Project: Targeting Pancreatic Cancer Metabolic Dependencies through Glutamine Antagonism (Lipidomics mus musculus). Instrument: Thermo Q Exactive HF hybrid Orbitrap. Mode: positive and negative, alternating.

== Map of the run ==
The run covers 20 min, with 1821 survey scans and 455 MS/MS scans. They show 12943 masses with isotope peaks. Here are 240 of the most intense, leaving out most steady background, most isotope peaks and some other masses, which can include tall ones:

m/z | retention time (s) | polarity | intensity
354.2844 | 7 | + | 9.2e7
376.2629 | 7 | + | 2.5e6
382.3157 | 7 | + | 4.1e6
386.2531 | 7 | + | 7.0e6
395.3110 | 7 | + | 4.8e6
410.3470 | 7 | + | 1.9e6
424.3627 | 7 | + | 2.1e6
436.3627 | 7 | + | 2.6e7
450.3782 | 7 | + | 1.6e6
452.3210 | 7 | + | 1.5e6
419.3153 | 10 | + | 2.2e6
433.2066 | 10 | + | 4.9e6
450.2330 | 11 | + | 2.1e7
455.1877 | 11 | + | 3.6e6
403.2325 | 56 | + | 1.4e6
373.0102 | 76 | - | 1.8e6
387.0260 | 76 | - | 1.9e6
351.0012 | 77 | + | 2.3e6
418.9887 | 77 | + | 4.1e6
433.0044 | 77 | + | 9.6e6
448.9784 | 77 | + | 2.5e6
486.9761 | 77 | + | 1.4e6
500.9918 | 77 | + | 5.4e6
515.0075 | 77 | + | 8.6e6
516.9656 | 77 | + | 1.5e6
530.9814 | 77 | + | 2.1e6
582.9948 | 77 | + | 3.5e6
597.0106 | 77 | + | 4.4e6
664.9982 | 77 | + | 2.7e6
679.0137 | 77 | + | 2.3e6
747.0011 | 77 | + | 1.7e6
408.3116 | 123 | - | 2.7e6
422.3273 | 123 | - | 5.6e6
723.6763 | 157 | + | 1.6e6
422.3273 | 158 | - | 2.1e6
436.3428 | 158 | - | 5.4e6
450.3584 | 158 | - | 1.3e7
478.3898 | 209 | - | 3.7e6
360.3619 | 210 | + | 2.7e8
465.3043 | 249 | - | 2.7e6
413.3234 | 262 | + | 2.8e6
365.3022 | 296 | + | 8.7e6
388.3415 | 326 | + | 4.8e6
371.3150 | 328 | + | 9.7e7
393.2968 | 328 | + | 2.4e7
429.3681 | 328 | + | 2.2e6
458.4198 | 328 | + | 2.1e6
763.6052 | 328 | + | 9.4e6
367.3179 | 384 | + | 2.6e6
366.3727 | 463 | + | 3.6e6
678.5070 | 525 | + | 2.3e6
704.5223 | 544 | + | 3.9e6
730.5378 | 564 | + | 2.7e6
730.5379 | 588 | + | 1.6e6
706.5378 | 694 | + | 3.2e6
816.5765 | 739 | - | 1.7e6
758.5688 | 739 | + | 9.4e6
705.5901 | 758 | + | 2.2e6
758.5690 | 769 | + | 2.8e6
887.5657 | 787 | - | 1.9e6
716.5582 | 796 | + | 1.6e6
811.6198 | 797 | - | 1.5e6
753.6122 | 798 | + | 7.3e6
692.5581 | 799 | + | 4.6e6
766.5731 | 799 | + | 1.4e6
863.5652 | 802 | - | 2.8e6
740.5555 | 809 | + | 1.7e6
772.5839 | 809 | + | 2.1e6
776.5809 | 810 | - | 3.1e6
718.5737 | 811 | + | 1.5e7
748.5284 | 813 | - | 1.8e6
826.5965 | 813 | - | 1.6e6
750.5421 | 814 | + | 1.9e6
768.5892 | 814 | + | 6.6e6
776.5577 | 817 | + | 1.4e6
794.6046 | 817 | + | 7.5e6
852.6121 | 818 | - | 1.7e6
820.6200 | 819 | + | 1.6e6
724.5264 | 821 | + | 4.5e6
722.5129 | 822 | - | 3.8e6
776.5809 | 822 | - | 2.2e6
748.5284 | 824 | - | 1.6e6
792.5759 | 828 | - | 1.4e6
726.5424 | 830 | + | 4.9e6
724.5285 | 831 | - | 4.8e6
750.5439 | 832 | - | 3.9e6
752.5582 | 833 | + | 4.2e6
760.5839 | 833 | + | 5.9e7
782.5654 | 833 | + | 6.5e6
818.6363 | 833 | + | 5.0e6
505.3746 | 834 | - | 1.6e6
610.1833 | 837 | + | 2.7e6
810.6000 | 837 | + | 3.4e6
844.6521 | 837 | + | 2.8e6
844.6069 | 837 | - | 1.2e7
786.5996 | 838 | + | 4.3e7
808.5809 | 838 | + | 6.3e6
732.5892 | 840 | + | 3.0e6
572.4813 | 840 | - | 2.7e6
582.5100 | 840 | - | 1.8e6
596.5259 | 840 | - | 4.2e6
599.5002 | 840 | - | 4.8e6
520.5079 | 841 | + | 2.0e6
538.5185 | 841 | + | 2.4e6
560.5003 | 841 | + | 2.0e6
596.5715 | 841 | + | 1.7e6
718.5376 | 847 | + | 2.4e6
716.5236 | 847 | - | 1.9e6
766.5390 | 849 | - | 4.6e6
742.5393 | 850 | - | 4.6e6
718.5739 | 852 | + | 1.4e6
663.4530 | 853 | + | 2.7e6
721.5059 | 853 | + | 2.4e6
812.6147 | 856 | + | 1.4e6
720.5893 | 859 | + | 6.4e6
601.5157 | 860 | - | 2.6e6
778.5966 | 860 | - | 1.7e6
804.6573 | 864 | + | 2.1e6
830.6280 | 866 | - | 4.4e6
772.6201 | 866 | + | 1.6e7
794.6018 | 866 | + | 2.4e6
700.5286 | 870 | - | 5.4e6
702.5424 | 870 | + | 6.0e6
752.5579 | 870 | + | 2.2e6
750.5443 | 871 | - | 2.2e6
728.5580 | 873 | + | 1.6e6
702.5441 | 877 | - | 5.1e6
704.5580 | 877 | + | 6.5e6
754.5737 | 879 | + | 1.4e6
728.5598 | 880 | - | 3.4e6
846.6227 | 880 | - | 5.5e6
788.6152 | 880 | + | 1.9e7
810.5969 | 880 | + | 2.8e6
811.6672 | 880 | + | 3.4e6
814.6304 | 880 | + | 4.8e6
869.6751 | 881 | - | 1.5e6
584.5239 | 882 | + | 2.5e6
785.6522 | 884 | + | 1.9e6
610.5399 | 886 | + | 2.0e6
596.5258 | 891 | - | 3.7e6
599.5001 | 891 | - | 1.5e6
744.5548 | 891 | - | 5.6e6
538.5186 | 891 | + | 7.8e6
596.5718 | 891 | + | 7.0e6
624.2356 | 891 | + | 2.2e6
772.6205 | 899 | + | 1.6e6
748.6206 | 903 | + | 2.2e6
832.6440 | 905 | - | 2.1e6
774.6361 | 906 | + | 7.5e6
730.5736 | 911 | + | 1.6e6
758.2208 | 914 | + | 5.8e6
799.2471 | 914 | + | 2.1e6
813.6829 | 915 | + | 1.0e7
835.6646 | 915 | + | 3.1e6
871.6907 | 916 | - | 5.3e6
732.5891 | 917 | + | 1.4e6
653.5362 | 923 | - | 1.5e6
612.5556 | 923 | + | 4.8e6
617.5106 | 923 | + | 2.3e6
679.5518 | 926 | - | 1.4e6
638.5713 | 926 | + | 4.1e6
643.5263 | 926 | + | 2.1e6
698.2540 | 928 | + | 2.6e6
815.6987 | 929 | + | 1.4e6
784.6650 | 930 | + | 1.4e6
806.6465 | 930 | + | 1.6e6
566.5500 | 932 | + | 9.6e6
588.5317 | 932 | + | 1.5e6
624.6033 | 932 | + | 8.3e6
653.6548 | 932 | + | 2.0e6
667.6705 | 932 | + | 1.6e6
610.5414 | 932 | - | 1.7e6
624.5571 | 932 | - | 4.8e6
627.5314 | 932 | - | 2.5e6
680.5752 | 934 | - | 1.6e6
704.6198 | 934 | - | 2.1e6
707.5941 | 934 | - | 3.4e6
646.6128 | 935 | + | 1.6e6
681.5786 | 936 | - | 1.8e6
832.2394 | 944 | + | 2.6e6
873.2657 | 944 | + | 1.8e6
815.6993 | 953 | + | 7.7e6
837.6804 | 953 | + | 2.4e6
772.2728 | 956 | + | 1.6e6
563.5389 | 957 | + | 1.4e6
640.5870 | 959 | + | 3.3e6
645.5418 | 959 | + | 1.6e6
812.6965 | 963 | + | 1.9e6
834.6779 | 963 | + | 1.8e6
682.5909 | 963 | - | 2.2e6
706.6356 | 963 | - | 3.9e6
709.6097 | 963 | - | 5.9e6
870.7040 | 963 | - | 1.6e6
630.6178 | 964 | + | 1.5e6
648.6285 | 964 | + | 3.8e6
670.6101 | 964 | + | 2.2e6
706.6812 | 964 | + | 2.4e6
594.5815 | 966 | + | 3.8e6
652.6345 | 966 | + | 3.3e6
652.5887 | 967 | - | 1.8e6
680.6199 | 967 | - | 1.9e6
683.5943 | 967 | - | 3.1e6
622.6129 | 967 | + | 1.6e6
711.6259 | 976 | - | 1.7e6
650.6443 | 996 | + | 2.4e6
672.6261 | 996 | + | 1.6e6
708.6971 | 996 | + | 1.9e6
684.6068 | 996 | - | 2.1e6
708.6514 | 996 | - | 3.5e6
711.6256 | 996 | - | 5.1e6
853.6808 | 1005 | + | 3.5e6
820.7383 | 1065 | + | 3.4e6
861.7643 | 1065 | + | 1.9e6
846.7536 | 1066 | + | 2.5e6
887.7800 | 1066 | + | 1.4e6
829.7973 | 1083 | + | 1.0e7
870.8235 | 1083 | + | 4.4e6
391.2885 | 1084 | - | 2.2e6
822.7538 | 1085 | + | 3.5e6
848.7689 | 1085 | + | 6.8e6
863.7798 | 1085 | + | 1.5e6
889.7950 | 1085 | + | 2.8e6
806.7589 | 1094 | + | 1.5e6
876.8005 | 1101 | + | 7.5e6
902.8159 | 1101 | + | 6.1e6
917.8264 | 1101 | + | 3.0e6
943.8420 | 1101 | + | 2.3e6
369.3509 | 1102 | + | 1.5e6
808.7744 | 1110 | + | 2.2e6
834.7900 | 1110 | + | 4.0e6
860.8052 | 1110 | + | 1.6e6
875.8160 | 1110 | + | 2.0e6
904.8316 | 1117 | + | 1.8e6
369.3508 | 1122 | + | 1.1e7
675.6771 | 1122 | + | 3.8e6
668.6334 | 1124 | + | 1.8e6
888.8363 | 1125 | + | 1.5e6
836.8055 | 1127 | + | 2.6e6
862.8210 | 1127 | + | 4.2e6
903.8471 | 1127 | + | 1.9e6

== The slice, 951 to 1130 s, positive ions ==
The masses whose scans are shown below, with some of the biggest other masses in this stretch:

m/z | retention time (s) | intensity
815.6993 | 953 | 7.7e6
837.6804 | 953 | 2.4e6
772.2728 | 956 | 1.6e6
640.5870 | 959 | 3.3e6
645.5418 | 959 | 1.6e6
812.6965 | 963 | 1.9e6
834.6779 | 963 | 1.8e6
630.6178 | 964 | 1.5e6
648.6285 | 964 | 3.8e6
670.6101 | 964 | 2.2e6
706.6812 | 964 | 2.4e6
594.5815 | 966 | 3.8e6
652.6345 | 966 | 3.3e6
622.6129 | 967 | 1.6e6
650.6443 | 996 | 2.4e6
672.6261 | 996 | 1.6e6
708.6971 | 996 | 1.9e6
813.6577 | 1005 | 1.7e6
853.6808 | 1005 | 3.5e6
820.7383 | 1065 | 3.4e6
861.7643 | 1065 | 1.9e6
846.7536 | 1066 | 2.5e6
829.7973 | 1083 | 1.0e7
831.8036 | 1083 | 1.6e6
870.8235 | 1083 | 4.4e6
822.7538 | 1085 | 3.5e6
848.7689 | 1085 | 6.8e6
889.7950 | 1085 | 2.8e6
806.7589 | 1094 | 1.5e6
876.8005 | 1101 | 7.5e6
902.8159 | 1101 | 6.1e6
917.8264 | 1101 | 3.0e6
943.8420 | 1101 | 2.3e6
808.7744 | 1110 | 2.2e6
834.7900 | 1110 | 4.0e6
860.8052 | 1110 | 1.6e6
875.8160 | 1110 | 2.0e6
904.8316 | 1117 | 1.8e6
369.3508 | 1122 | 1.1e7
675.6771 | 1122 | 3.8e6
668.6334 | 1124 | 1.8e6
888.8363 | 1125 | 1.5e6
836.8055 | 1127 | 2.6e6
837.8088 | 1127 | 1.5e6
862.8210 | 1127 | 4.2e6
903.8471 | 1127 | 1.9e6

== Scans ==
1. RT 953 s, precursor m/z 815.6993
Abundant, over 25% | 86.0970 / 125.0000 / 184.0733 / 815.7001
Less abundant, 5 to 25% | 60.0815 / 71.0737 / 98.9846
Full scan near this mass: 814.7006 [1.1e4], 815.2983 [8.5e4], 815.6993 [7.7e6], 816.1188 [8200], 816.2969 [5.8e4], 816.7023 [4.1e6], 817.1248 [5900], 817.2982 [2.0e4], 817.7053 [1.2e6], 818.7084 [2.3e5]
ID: Lipid: SM 42:1;O2 (C47H95N2O6P, [M+H]+).
Peak assignments: 60.0815 = C3H10N+; 86.0970 = C5H12N+; 98.9846 = H4O4P+; 125.0000 = C2H6O4P+; 184.0733 = C5H15NO4P+; 815.7001 = C47H96N2O6P+ (precursor)

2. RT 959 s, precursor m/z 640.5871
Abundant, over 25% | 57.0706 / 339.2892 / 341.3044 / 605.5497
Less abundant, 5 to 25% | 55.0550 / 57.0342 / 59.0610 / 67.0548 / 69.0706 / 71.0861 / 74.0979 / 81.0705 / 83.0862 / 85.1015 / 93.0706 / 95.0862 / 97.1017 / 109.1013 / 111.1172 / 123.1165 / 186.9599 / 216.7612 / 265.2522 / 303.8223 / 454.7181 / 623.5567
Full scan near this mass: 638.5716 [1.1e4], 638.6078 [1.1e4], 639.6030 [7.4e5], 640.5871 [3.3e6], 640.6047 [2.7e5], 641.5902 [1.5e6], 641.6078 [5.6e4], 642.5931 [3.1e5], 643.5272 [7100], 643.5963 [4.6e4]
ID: Ion formula C39H78NO5+; adduct and structure open.

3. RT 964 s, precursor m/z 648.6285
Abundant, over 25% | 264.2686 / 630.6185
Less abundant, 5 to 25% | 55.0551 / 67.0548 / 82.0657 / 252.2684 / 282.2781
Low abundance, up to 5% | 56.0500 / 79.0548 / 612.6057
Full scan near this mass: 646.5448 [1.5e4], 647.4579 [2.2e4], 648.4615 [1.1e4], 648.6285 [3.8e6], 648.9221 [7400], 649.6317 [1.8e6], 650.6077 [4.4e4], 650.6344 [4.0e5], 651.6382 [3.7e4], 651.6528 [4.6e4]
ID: Ion formula C42H82NO3+; adduct and structure open.

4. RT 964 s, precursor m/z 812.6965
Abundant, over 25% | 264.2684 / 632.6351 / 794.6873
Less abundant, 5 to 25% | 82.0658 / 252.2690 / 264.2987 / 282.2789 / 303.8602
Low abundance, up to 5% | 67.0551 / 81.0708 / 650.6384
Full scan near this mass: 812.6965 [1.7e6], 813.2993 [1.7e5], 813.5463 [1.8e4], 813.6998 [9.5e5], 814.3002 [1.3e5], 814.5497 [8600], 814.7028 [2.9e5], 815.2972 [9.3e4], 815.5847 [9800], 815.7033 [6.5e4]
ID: Lipid: HexCer 18:1;O2/24:0 (C48H93NO8, [M+H]+).
Peak assignments: 67.0551 = C5H7+; 81.0708 = C6H9+; 82.0658 = C5H8N+; 252.2690 = C17H34N+

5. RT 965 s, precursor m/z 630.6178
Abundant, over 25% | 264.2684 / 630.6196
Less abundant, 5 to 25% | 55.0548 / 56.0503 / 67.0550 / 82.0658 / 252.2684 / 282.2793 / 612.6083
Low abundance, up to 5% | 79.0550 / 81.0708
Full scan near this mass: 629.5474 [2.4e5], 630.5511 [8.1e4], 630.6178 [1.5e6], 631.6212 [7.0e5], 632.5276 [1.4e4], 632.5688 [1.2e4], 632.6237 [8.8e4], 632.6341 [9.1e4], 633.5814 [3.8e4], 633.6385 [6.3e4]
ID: Appears at about the same time as scan 3, and the two masses fit one molecule, C42H81NO3, as [M+H]+ there and [M+H-H2O]+ here. That would make the ion C42H80NO2+.

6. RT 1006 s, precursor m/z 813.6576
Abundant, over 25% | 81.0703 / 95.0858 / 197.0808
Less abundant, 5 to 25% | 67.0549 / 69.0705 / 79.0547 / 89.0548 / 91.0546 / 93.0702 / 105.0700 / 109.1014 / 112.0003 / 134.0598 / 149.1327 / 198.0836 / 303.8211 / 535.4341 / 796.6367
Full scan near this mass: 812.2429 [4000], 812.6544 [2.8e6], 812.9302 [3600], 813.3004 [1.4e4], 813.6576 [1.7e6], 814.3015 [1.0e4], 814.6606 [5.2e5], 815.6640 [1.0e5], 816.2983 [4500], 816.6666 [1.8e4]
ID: Neutral losses: NH3 to 796.6367. Fragments with one fitting formula: 109.1014 C8H13+, 105.0700 C8H9+, 95.0858 C7H11+, 93.0702 C7H9+, 91.0546 C7H7+, 81.0703 C6H9+, 79.0547 C6H7+, 69.0705 C5H9+, 67.0549 C5H7+. No confident formula. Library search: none.

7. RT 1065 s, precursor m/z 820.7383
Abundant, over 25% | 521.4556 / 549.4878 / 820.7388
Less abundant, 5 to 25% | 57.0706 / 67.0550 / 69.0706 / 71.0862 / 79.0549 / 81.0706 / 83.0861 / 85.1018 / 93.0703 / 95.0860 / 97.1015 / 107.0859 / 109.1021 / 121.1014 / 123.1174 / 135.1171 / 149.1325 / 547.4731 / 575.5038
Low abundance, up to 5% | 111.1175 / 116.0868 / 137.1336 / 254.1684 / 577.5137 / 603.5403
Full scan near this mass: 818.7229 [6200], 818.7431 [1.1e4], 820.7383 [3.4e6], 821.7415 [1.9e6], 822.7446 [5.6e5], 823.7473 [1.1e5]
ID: Level 3: TG 48:2 | C51H94O6 | [M+NH4]+.
Peak assignments: 57.0706 = C4H9+; 67.0550 = C5H7+; 69.0706 = C5H9+; 71.0862 = C5H11+; 79.0549 = C6H7+; 81.0706 = C6H9+; 83.0861 = C6H11+; 85.1018 = C6H13+; 93.0703 = C7H9+; 95.0860 = C7H11+; 97.1015 = C7H13+; 107.0859 = C8H11+; 109.1021 = C8H13+; 111.1175 = C8H15+; 121.1014 = C9H13+; 123.1174 = C9H15+; 135.1171 = C10H15+; 137.1336 = C10H17+; 149.1325 = C11H17+; 547.4731 = C35H63O4+; 820.7388 = C51H98NO6+ (precursor)

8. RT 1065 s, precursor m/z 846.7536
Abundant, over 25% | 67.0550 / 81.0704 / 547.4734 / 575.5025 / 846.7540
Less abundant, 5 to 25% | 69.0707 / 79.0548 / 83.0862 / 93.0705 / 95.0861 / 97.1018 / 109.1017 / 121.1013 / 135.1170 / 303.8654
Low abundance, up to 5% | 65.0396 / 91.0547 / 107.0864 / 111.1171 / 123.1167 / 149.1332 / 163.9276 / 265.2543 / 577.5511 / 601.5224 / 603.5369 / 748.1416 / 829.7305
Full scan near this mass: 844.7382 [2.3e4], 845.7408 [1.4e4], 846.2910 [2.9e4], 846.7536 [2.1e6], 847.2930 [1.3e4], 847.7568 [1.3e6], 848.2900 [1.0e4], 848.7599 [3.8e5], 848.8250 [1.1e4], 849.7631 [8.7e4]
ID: [M+NH4]+ of TG 50:3, C53H96O6 (rule-based lipid annotation). Only the total of carbons and double bonds is known.
Peak assignments: 65.0396 = C5H5+; 67.0550 = C5H7+; 69.0707 = C5H9+; 79.0548 = C6H7+; 81.0704 = C6H9+; 83.0862 = C6H11+; 91.0547 = C7H7+; 93.0705 = C7H9+; 95.0861 = C7H11+; 97.1018 = C7H13+; 107.0864 = C8H11+; 109.1017 = C8H13+; 111.1171 = C8H15+; 121.1013 = C9H13+; 123.1167 = C9H15+; 135.1170 = C10H15+; 149.1332 = C11H17+; 265.2543 = C18H33O+; 547.4734 = C35H63O4+; 601.5224 = C39H69O4+; 603.5369 = C39H71O4+; 829.7305 = C53H97O6+ (loss of NH3); 846.7540 = C53H100NO6+ (precursor)

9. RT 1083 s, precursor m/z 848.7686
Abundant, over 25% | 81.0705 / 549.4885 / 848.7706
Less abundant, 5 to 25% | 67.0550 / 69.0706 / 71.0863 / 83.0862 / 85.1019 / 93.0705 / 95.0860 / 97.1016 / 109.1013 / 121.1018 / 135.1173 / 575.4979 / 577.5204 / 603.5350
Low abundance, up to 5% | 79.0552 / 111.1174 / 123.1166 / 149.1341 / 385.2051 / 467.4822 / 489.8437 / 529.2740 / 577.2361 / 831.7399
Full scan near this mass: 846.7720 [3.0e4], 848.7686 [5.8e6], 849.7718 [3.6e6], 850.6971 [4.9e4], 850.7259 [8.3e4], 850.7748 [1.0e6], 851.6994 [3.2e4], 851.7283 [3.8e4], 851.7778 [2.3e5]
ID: Lipid: TG 50:2 (C53H98O6, [M+NH4]+).
Peak assignments: 67.0550 = C5H7+; 69.0706 = C5H9+; 71.0863 = C5H11+; 79.0552 = C6H7+; 81.0705 = C6H9+; 83.0862 = C6H11+; 85.1019 = C6H13+; 93.0705 = C7H9+; 95.0860 = C7H11+; 97.1016 = C7H13+; 109.1013 = C8H13+; 111.1174 = C8H15+; 121.1018 = C9H13+; 123.1166 = C9H15+; 135.1173 = C10H15+; 149.1341 = C11H17+; 577.5204 = C37H69O4+; 848.7706 = C53H102NO6+ (precursor)

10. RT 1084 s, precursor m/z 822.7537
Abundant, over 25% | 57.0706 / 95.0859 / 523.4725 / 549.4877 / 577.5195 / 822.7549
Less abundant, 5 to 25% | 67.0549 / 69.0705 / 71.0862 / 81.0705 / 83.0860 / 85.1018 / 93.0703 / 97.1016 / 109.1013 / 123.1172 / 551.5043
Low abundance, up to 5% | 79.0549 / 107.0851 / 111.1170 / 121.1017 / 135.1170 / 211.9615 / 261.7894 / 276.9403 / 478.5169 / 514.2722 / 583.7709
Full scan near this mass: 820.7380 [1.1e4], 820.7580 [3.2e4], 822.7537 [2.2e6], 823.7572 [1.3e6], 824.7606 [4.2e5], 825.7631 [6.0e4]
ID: Level 3: TG 48:1 | C51H96O6 | [M+NH4]+.
Peak assignments: 57.0706 = C4H9+; 67.0549 = C5H7+; 69.0705 = C5H9+; 71.0862 = C5H11+; 79.0549 = C6H7+; 81.0705 = C6H9+; 83.0860 = C6H11+; 85.1018 = C6H13+; 93.0703 = C7H9+; 95.0859 = C7H11+; 97.1016 = C7H13+; 107.0851 = C8H11+; 109.1013 = C8H13+; 111.1170 = C8H15+; 121.1017 = C9H13+; 123.1172 = C9H15+; 135.1170 = C10H15+; 822.7549 = C51H100NO6+ (precursor)

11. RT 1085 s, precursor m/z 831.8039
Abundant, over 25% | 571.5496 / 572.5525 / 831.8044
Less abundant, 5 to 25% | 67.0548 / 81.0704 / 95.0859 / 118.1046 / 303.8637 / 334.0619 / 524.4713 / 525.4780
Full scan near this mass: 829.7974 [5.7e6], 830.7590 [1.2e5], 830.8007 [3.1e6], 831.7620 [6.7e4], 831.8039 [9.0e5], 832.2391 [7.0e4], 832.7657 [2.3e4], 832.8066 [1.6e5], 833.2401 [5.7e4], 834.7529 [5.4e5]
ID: Fragments with one fitting formula: 95.0859 C7H11+, 81.0704 C6H9+, 67.0548 C5H7+. No confident formula. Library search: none.

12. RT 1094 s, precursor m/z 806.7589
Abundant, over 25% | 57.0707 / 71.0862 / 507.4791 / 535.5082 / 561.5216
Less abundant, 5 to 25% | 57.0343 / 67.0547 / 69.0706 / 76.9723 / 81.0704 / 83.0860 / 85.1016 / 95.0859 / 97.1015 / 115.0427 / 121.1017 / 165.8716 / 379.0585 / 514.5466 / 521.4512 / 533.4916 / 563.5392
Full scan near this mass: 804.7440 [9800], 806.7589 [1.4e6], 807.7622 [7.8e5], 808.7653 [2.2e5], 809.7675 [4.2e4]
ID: Ion formula C51H100NO5+; adduct and structure open.

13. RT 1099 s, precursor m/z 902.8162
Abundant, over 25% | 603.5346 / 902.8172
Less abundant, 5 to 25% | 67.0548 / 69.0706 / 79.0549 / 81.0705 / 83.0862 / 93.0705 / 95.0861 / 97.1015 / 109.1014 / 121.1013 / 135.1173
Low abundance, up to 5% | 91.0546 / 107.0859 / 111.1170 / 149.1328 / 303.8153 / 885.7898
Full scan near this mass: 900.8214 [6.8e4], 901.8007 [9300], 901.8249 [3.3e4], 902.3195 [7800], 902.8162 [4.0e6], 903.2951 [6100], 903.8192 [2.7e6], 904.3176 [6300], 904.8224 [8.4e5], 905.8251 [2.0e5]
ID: triacylglycerol; TG 54:3; C57H104O6; [M+NH4]+. Sum composition; the individual chains are not resolved.
Peak assignments: 67.0548 = C5H7+; 69.0706 = C5H9+; 79.0549 = C6H7+; 81.0705 = C6H9+; 83.0862 = C6H11+; 91.0546 = C7H7+; 93.0705 = C7H9+; 95.0861 = C7H11+; 97.1015 = C7H13+; 107.0859 = C8H11+; 109.1014 = C8H13+; 111.1170 = C8H15+; 121.1013 = C9H13+; 135.1173 = C10H15+; 149.1328 = C11H17+; 902.8172 = C57H108NO6+ (precursor)

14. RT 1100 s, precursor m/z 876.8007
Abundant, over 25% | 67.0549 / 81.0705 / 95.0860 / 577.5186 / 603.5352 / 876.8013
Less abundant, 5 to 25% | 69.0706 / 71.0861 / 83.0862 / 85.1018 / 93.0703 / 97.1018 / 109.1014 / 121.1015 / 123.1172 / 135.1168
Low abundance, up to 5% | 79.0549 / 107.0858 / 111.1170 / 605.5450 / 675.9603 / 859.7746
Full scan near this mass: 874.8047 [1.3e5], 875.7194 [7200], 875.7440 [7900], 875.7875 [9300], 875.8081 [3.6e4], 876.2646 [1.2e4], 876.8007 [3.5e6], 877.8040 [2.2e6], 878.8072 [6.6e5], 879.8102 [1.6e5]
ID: [M+NH4]+ of TG 52:2, C55H102O6 (rule-based lipid annotation).
Peak assignments: 67.0549 = C5H7+; 69.0706 = C5H9+; 71.0861 = C5H11+; 79.0549 = C6H7+; 81.0705 = C6H9+; 83.0862 = C6H11+; 85.1018 = C6H13+; 93.0703 = C7H9+; 95.0860 = C7H11+; 97.1018 = C7H13+; 107.0858 = C8H11+; 109.1014 = C8H13+; 111.1170 = C8H15+; 121.1015 = C9H13+; 123.1172 = C9H15+; 135.1168 = C10H15+; 876.8013 = C55H106NO6+ (precursor)

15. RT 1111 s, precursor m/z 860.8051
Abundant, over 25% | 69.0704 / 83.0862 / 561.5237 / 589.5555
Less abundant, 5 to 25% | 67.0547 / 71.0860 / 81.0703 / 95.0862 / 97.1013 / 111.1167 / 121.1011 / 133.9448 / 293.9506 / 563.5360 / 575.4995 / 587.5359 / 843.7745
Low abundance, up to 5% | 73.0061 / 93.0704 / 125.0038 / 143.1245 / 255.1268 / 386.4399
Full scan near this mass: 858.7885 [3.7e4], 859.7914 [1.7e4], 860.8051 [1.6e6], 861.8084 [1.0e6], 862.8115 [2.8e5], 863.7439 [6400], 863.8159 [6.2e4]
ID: Ion formula C55H106NO5+; adduct and structure open.

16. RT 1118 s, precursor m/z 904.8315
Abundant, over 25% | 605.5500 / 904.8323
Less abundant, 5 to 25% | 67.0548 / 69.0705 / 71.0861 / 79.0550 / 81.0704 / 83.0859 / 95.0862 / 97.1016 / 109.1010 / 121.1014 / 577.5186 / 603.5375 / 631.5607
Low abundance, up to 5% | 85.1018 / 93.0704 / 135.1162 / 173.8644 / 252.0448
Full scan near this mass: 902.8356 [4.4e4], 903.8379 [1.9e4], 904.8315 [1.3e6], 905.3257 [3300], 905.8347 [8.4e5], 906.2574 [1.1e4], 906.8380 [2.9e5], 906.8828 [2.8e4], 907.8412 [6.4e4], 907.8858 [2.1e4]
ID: triacylglycerol; TG 54:2; C57H106O6; [M+NH4]+.
Peak assignments: 67.0548 = C5H7+; 69.0705 = C5H9+; 71.0861 = C5H11+; 79.0550 = C6H7+; 81.0704 = C6H9+; 83.0859 = C6H11+; 85.1018 = C6H13+; 93.0704 = C7H9+; 95.0862 = C7H11+; 97.1016 = C7H13+; 109.1010 = C8H13+; 121.1014 = C9H13+; 603.5375 = C39H71O4+; 904.8323 = C57H110NO6+ (precursor)

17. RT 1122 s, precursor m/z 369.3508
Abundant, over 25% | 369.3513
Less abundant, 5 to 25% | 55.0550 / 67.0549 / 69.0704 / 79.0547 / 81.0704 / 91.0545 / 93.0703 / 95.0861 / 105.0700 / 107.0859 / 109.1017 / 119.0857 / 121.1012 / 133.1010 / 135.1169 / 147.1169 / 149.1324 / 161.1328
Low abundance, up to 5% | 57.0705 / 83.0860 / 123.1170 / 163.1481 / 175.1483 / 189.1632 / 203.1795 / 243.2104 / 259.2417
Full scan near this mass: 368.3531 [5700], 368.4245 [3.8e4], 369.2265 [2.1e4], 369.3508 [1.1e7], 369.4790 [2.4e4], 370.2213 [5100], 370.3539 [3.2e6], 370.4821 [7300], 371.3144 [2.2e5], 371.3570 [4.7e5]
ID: Ion formula C27H45+; adduct and structure open. Possibly formed in the source.
Peak assignments: 55.0550 = C4H7+; 57.0705 = C4H9+; 67.0549 = C5H7+; 69.0704 = C5H9+; 79.0547 = C6H7+; 81.0704 = C6H9+; 83.0860 = C6H11+; 91.0545 = C7H7+; 93.0703 = C7H9+; 95.0861 = C7H11+; 105.0700 = C8H9+; 107.0859 = C8H11+; 109.1017 = C8H13+; 119.0857 = C9H11+; 121.1012 = C9H13+; 123.1170 = C9H15+; 133.1010 = C10H13+; 135.1169 = C10H15+; 147.1169 = C11H15+; 149.1324 = C11H17+; 161.1328 = C12H17+; 163.1481 = C12H19+; 175.1483 = C13H19+ (loss of C14H26); 203.1795 = C15H23+ (loss of C12H22); 369.3513 = C27H45+ (precursor)

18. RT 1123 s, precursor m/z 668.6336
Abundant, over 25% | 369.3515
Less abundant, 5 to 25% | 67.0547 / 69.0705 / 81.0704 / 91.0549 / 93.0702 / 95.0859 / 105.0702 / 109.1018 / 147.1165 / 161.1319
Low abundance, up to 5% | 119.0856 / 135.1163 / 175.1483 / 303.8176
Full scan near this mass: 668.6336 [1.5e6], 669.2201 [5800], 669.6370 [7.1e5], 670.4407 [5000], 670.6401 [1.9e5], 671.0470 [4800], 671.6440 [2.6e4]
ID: [M+NH4]+ of CE 18:1, C45H78O2 (rule-based lipid annotation).
Peak assignments: 67.0547 = C5H7+; 69.0705 = C5H9+; 81.0704 = C6H9+; 91.0549 = C7H7+; 93.0702 = C7H9+; 95.0859 = C7H11+; 105.0702 = C8H9+; 109.1018 = C8H13+; 119.0856 = C9H11+; 175.1483 = C13H19+

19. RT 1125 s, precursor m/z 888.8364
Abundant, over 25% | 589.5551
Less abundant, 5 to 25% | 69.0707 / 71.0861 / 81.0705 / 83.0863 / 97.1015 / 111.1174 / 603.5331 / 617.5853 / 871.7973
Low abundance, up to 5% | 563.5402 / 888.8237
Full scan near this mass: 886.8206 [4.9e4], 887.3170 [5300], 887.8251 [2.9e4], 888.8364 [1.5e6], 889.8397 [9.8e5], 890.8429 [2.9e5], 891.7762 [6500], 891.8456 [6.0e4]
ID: Fragments with one fitting formula: 111.1174 C8H15+, 97.1015 C7H13+, 83.0863 C6H11+, 81.0705 C6H9+, 71.0861 C5H11+, 69.0707 C5H9+. No confident formula. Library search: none.

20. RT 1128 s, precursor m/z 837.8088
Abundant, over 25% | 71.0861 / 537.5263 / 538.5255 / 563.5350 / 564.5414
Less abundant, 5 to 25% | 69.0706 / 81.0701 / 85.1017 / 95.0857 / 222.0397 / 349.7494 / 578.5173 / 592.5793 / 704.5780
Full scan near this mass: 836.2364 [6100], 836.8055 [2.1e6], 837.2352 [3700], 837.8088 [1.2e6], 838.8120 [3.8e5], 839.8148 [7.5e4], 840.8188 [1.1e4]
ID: Ion formula C53H106NO5+; adduct and structure open. The selected precursor is its M+1 isotope peak.

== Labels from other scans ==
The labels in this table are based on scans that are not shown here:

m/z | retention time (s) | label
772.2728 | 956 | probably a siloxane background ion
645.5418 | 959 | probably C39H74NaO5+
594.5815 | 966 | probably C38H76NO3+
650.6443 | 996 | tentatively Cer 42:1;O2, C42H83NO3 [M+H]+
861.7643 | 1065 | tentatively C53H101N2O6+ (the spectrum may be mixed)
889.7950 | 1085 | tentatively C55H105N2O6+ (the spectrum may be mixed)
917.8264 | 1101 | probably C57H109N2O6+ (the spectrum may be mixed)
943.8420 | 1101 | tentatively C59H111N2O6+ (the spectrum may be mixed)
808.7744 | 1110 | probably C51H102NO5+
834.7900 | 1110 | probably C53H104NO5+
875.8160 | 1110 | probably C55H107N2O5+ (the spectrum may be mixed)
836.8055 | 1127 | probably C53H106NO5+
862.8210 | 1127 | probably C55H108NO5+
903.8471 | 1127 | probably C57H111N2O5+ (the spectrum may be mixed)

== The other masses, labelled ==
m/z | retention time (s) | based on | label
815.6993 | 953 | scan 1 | SM 42:1;O2, C47H95N2O6P [M+H]+
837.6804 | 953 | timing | probably [M+Na]+ of the molecule that gives 815.6993 (SM 42:1;O2)
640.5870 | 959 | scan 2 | probably C39H78NO5+
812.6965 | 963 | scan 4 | HexCer 18:1;O2/24:0, C48H93NO8 [M+H]+
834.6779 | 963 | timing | probably [M+Na]+ of the molecule that gives 812.6965 (HexCer 18:1;O2/24:0)
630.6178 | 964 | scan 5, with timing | probably [M+H-H2O]+ of the molecule that gives 648.6285 (C42H81NO3)
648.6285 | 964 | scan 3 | probably C42H82NO3+, which with 670.6101 and 630.6178 fits [M+H]+ of C42H81NO3
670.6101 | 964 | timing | probably [M+Na]+ of the molecule that gives 648.6285 (C42H81NO3)
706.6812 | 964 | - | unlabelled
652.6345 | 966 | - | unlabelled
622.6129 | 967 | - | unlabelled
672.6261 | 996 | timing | probably [M+Na]+ of the molecule that gives 650.6443 (tentatively Cer 42:1;O2)
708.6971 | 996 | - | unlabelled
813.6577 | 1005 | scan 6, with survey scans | probably an isotope peak of 812.6545
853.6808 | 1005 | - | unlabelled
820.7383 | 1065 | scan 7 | TG 48:2, C51H94O6 [M+NH4]+
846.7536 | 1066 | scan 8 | TG 50:3, C53H96O6 [M+NH4]+
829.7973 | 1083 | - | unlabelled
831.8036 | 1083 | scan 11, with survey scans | probably an isotope peak of 829.7973
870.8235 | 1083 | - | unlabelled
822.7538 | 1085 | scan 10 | TG 48:1, C51H96O6 [M+NH4]+
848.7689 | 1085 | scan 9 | TG 50:2, C53H98O6 [M+NH4]+
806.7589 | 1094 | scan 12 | probably C51H100NO5+
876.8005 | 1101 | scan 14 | TG 52:2, C55H102O6 [M+NH4]+
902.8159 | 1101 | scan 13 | TG 54:3, C57H104O6 [M+NH4]+
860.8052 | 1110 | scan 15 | probably C55H106NO5+
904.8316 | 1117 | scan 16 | TG 54:2, C57H106O6 [M+NH4]+
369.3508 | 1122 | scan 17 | C27H45+
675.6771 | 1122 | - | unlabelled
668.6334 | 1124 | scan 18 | CE 18:1, C45H78O2 [M+NH4]+
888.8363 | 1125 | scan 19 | unlabelled
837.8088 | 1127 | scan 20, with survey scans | probably an isotope peak of 836.8055

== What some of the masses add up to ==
- At 953 s, 2 masses probably come from one molecule, SM 42:1;O2 (C47H95N2O6P): 815.6993 [M+H]+ and 837.6804 [M+Na]+.
- At 963 s, 2 masses probably come from one molecule, HexCer 18:1;O2/24:0 (C48H93NO8): 812.6965 [M+H]+ and 834.6779 [M+Na]+.
- At 964 s, 3 masses probably come from one molecule, C42H81NO3: 648.6285 [M+H]+, 670.6101 [M+Na]+ and 630.6178 [M+H-H2O]+.
- At 996 s, 2 masses probably come from one molecule, tentatively Cer 42:1;O2 (C42H83NO3): 650.6443 [M+H]+ and 672.6261 [M+Na]+.